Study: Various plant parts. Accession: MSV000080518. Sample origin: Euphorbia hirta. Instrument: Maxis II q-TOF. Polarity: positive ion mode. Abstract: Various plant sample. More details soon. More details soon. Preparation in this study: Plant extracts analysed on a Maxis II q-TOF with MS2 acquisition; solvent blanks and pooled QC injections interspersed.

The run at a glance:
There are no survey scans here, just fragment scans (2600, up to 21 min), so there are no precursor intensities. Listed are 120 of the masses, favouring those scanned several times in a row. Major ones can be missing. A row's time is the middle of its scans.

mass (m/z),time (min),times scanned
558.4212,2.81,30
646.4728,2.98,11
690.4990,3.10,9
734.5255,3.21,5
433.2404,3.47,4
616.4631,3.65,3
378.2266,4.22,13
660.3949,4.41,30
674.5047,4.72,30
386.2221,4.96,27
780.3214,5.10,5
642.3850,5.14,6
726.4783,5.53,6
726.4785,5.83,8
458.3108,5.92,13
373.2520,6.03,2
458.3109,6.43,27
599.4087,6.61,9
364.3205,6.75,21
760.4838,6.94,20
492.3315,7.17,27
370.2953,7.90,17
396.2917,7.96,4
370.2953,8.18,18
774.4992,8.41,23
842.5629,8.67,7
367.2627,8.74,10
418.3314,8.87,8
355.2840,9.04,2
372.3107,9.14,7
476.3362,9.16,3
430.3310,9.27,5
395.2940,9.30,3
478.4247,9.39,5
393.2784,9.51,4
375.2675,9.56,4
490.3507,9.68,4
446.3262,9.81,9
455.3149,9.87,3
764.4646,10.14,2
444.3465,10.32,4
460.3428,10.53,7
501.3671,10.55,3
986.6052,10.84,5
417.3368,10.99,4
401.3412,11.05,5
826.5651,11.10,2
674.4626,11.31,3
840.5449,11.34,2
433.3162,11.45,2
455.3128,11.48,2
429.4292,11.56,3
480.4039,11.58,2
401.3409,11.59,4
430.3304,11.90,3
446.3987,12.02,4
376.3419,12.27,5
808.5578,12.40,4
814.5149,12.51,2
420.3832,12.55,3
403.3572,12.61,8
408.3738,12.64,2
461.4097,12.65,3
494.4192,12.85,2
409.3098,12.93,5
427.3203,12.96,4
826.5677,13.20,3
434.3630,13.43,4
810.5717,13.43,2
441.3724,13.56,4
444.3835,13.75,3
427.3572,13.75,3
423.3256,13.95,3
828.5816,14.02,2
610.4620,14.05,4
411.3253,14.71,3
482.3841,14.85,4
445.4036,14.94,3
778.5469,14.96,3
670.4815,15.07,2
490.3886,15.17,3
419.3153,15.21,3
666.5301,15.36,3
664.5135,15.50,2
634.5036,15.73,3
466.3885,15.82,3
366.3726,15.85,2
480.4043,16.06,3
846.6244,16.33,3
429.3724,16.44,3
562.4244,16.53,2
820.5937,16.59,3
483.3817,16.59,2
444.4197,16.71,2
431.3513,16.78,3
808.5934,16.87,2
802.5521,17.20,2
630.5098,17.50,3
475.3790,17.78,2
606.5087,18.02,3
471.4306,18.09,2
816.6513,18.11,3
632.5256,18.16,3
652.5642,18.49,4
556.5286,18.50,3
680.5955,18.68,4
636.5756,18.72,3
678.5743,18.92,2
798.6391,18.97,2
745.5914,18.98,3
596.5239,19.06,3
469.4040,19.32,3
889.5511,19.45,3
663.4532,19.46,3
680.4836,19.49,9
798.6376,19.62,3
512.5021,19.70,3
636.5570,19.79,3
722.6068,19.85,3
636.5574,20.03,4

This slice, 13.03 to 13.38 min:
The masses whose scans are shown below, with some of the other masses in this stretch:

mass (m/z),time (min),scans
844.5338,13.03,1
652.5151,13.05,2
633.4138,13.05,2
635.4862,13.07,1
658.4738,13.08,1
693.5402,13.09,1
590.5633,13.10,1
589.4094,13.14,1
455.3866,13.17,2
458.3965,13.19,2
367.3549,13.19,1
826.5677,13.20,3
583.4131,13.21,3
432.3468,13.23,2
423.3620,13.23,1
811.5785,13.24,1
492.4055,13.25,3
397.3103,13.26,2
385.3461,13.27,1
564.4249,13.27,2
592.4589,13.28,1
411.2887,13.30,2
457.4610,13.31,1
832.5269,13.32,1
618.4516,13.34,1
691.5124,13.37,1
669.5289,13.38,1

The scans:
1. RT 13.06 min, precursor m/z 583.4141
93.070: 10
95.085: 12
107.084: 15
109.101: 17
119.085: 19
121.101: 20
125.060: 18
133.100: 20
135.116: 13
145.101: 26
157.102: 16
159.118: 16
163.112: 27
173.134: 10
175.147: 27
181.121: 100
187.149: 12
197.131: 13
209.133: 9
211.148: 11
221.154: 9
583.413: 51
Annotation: Ion formula C40H55O3+; adduct and structure open. (p = 0.97). Class: Prenol lipids.
Assigned peaks:
93.070 C7H9+
95.085 C7H11+
109.101 C8H13+
119.085 C9H11+
145.101 C11H13+
157.102 C12H13+
163.112 C11H15O+
175.147 C13H19+
181.121 C11H17O2+
187.149 C14H19+
209.133 C16H17+
211.148 C16H19+
221.154 C14H21O2+
583.413 C40H55O3+ (precursor)

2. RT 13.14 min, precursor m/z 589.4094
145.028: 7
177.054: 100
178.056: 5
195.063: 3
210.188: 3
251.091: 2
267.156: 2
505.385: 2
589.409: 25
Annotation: Best ion formula, uncertain: C35H57O7+. (p = 0.80).
Assigned peaks:
145.028 C9H5O2+
177.054 C10H9O3+
589.409 C35H57O7+ (precursor)

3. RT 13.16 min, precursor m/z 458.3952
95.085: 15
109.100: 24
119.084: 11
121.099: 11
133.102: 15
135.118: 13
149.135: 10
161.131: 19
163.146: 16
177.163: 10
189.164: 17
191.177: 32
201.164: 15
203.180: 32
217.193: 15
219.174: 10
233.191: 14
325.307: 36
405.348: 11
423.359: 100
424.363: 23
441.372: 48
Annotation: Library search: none. No confident formula. Fragments with one fitting formula: 95.085 C7H11+.

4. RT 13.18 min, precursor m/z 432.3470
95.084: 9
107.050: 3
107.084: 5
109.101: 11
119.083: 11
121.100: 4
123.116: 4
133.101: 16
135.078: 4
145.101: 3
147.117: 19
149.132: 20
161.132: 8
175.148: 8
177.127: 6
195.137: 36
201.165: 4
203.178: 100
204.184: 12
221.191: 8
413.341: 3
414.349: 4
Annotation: Ion C27H46NO3+, likely [M+NH4]+ of C27H42O3; structure open. (p = 0.96). Class: Prenol lipids.
Assigned peaks:
95.084 C7H11+
109.101 C8H13+
147.117 C11H15+
175.148 C13H19+
177.127 C12H17O+
195.137 C12H19O2+
203.178 C15H23+

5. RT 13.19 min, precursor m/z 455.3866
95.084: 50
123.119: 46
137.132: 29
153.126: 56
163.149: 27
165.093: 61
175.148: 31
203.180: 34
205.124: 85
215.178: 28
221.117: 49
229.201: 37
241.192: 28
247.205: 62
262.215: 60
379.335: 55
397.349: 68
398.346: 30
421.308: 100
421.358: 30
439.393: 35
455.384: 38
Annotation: Best ion formula, uncertain: C31H51O2+. A better scan would help confirm this.

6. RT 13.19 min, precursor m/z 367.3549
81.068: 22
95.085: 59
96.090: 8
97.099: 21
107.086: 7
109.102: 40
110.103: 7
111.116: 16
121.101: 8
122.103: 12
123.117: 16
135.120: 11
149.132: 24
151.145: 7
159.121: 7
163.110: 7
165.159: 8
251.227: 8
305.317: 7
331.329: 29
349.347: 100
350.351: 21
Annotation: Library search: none. No confident formula. Fragments with one fitting formula: 111.116 C8H15+, 95.085 C7H11+.

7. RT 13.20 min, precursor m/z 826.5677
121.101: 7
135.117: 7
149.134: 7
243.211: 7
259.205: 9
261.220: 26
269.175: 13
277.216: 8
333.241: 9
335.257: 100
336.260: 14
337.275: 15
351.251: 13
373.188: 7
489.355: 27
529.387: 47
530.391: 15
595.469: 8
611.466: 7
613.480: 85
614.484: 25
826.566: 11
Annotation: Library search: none. No confident formula.

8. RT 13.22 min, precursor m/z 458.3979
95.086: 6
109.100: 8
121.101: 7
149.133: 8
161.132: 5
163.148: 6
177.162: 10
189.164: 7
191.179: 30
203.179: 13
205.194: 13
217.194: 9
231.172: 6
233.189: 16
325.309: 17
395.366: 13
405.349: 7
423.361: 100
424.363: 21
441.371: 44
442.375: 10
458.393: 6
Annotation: Ion C30H52NO2+, likely [M+NH4]+ of C30H48O2; structure open. (p = 0.97).
Assigned peaks:
95.086 C7H11+
163.148 C12H19+
191.179 C14H23+
203.179 C15H23+
205.194 C15H25+
217.194 C16H25+
233.189 C16H25O+
325.309 C21H41O2+
395.366 C29H47+ (CH5NO2 lost)
405.349 C30H45+ (2 H2O + NH3 lost)
423.361 C30H47O+ (H2O + NH3 lost)
441.371 C30H49O2+ (NH3 lost)
458.393 C30H52NO2+ (precursor)

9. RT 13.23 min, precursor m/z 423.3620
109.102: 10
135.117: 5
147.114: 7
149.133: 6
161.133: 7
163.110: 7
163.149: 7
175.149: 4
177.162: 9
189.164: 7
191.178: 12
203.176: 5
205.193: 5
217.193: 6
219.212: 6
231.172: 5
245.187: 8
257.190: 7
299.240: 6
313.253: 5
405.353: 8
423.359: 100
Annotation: Ion formula C30H47O+; adduct and structure open.

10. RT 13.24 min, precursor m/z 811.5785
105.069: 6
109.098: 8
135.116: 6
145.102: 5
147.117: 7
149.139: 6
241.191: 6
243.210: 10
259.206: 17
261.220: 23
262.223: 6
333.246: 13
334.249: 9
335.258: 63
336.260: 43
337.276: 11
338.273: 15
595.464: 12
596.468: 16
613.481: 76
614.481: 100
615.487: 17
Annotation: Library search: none. No confident formula. Fragments with one fitting formula: 147.117 C11H15+, 105.069 C8H9+.

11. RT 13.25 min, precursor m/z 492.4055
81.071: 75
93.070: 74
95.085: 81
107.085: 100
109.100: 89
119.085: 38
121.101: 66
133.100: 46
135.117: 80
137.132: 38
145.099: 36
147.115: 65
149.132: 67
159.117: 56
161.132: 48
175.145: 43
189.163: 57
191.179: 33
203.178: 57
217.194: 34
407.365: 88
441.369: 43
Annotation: Ion C30H54NO4+, likely [M+NH4]+ of C30H50O4; structure open. (p = 0.92).
Assigned peaks:
93.070 C7H9+
95.085 C7H11+
107.085 C8H11+
119.085 C9H11+
137.132 C10H17+
159.117 C12H15+
189.163 C14H21+
191.179 C14H23+
217.194 C16H25+

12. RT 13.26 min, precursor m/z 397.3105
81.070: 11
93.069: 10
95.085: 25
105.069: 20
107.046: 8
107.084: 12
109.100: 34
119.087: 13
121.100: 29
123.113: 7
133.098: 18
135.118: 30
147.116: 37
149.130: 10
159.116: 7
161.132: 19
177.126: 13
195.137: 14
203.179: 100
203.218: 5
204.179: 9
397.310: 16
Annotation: Elutes with scan 4, and together they fit one molecule, C27H42O3, as [M+NH4]+ there and [M+H-H2O]+ here. Going by this scan only: [M+H]+ of C27H40O2; a weak lead is delta-Tocotrienol, CC(C)=CCCC(C)=CCCC(C)=CCCC1(C)CCc2cc(O)cc(C)c2O1 or something close to it. A better scan would help confirm this. (p = 0.57).
Assigned peaks:
81.070 C6H9+
93.069 C7H9+
95.085 C7H11+
105.069 C8H9+
109.100 C8H13+
147.116 C11H15+
159.116 C12H15+
195.137 C12H19O2+
203.179 C15H23+
397.310 C27H41O2+ (precursor)
Possible structures for C27H40O2 [M+H]+ (probability):
delta-Tocotrienol, CC(C)=CCCC(C)=CCCC(C)=CCCC1(C)CCc2cc(O)cc(C)c2O1: 40%
CC(C)=CCCC(C)=CCCC(C)=CCC1(C)CCc2c(C)c(O)cc(C)c2O1: 6%
CC(C)=CCCC(C)=CCCC(C)=CCCC1(C)CCc2c(ccc(O)c2C)O1: 4%
other: 50%

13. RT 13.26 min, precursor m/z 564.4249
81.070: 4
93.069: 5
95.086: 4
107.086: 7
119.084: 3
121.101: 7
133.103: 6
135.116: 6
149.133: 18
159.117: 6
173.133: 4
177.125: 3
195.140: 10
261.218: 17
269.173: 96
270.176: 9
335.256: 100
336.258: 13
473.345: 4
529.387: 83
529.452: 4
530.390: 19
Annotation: Best ion formula, uncertain: C33H58NO6+.
Assigned peaks:
81.070 C6H9+
93.069 C7H9+
95.086 C7H11+
107.086 C8H11+
159.117 C12H15+
335.256 C21H35O3+
529.387 C33H53O5+ (H2O + NH3 lost)

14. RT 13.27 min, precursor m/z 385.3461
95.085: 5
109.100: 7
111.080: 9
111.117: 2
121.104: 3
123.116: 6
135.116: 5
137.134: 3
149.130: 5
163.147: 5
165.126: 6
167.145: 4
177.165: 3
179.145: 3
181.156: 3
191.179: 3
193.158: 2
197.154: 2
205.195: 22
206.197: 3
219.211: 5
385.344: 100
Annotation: Best ion formula, uncertain: C27H45O+. (p = 0.75).
Assigned peaks:
95.085 C7H11+
109.100 C8H13+
111.080 C7H11O+
111.117 C8H15+
163.147 C12H19+
191.179 C14H23+
193.158 C13H21O+
205.195 C15H25+
219.211 C16H27+
385.344 C27H45O+ (precursor)

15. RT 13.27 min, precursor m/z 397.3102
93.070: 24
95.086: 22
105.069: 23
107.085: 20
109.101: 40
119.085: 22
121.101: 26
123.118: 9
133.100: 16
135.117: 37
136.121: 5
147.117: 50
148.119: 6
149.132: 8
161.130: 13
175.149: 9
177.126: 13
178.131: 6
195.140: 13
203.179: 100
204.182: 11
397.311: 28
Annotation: Comes out with scan 4, and together they fit one molecule, C27H42O3, as [M+NH4]+ there and [M+H-H2O]+ here. From this scan alone: Tentatively delta-Tocotrienol, CC(C)=CCCC(C)=CCCC(C)=CCCC1(C)CCc2cc(O)cc(C)c2O1 (C27H40O2, [M+H]+). A better scan would help confirm this. (p = 0.51).
Assigned peaks:
93.070 C7H9+
95.086 C7H11+
105.069 C8H9+
107.085 C8H11+
109.101 C8H13+
119.085 C9H11+
147.117 C11H15+
203.179 C15H23+
397.311 C27H41O2+ (precursor)
Possible structures for C27H40O2 [M+H]+ (probability):
delta-Tocotrienol, CC(C)=CCCC(C)=CCCC(C)=CCCC1(C)CCc2cc(O)cc(C)c2O1: 51%
CC(C)=CCCC(C)=CCCC(C)=CCC1(C)CCc2c(C)c(O)cc(C)c2O1: 6%
CC(C)=CCCC(C)=CCCC(C)=CCCC1(C)CCc2c(ccc(O)c2C)O1: 4%
other: 39%

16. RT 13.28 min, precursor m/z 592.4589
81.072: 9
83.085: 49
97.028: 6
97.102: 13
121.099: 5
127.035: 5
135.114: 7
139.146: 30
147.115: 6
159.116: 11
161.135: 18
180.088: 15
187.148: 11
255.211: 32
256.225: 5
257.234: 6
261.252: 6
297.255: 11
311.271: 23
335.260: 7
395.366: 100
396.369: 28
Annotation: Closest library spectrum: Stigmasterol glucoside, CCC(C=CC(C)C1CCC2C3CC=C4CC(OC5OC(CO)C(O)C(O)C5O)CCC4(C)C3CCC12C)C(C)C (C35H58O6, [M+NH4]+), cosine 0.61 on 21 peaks; too weak to name it. No confident formula. Fragments with one fitting formula: 159.116 C12H15+, 83.085 C6H11+.

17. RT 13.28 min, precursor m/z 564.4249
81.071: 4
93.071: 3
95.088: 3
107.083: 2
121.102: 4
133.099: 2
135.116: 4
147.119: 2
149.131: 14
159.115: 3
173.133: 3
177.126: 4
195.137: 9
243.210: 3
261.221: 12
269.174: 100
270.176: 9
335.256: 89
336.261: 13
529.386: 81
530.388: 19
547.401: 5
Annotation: Best ion formula, uncertain: C33H58NO6+.
Assigned peaks:
195.137 C12H19O2+
261.221 C18H29O+
269.174 C15H25O4+
335.256 C21H35O3+
529.386 C33H53O5+ (H2O + NH3 lost)

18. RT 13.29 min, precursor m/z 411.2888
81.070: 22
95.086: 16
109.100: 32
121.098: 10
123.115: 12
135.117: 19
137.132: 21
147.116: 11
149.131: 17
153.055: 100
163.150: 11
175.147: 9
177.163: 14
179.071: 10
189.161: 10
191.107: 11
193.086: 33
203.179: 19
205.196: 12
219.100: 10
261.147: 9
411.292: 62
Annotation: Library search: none. No confident formula. Fragments with one fitting formula: 153.055 C8H9O3+, 147.116 C11H15+, 137.132 C10H17+, 95.086 C7H11+, 81.070 C6H9+.

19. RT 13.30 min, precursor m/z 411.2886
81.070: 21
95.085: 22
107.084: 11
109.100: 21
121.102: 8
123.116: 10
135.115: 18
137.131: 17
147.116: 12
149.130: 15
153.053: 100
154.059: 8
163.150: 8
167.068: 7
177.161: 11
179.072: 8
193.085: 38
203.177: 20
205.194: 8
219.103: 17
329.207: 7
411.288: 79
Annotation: Best ion formula, uncertain: C27H39O3+. (p = 0.81).
Assigned peaks:
81.070 C6H9+
95.085 C7H11+
109.100 C8H13+
147.116 C11H15+
153.053 C8H9O3+
193.085 C11H13O3+
205.194 C15H25+
411.288 C27H39O3+ (precursor)

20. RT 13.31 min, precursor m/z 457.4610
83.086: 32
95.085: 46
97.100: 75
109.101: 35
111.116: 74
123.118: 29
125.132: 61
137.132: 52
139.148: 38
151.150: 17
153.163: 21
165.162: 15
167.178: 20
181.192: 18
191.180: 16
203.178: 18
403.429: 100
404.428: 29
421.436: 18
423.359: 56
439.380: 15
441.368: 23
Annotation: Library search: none. No confident formula. Losses from the precursor: 3 H2O to 403.429. Fragments with one fitting formula: 153.163 C11H21+, 137.132 C10H17+, 125.132 C9H17+, 109.101 C8H13+, 95.085 C7H11+, 83.086 C6H11+.

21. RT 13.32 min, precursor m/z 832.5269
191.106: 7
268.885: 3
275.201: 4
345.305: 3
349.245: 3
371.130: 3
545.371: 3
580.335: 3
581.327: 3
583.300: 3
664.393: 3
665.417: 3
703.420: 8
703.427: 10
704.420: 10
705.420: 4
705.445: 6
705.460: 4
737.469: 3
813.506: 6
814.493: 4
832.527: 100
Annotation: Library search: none. No confident formula.

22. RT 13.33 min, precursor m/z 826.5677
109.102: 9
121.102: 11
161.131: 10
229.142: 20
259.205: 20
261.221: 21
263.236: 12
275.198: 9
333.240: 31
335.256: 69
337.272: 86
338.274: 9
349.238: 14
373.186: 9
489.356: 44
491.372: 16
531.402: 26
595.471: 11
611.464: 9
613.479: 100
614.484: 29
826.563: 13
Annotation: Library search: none. No confident formula. Fragments with one fitting formula: 109.102 C8H13+.

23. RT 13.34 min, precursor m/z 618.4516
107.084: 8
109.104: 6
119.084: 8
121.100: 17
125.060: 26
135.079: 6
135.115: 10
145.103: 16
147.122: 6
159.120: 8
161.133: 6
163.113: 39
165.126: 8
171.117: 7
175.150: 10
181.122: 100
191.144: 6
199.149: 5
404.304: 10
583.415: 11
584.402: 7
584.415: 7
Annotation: Best ion formula, uncertain: C40H60NO4+. A better scan would help confirm this. (p = 0.83).
Assigned peaks:
125.060 C7H9O2+
171.117 C13H15+
181.122 C11H17O2+
583.415 C40H55O3+ (H2O + NH3 lost)

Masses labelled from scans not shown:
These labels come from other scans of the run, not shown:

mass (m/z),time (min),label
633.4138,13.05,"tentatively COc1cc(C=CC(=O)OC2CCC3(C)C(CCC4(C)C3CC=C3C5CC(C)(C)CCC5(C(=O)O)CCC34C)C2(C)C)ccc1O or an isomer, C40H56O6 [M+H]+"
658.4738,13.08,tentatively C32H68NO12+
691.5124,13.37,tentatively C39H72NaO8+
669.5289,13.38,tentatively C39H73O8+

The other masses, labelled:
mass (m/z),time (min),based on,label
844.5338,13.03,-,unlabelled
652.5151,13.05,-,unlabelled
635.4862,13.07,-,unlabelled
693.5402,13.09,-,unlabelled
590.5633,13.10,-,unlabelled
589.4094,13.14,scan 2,tentatively C35H57O7+
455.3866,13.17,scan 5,tentatively C31H51O2+
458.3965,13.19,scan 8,probably C30H48O2 [M+NH4]+
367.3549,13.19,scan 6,unlabelled
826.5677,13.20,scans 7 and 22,unlabelled
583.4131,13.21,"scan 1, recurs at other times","C40H55O3+ (perhaps background, or a peak's tail)"
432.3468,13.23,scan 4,probably C27H42O3 [M+NH4]+
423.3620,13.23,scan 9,probably C30H47O+
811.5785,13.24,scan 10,unlabelled
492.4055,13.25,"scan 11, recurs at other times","probably C30H50O4 [M+NH4]+ (perhaps background, or a peak's tail)"
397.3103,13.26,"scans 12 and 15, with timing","tentatively delta-Tocotrienol or an isomer, C27H40O2 [M+H]+, though it may just be [M+H-H2O]+ of the molecule that gives 432.3468 (C27H42O3)"
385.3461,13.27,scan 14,tentatively C27H45O+
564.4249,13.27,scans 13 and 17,tentatively C33H58NO6+
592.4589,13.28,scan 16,unlabelled
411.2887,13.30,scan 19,tentatively C27H39O3+
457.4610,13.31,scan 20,unlabelled
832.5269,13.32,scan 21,unlabelled
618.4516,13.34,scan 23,tentatively C40H60NO4+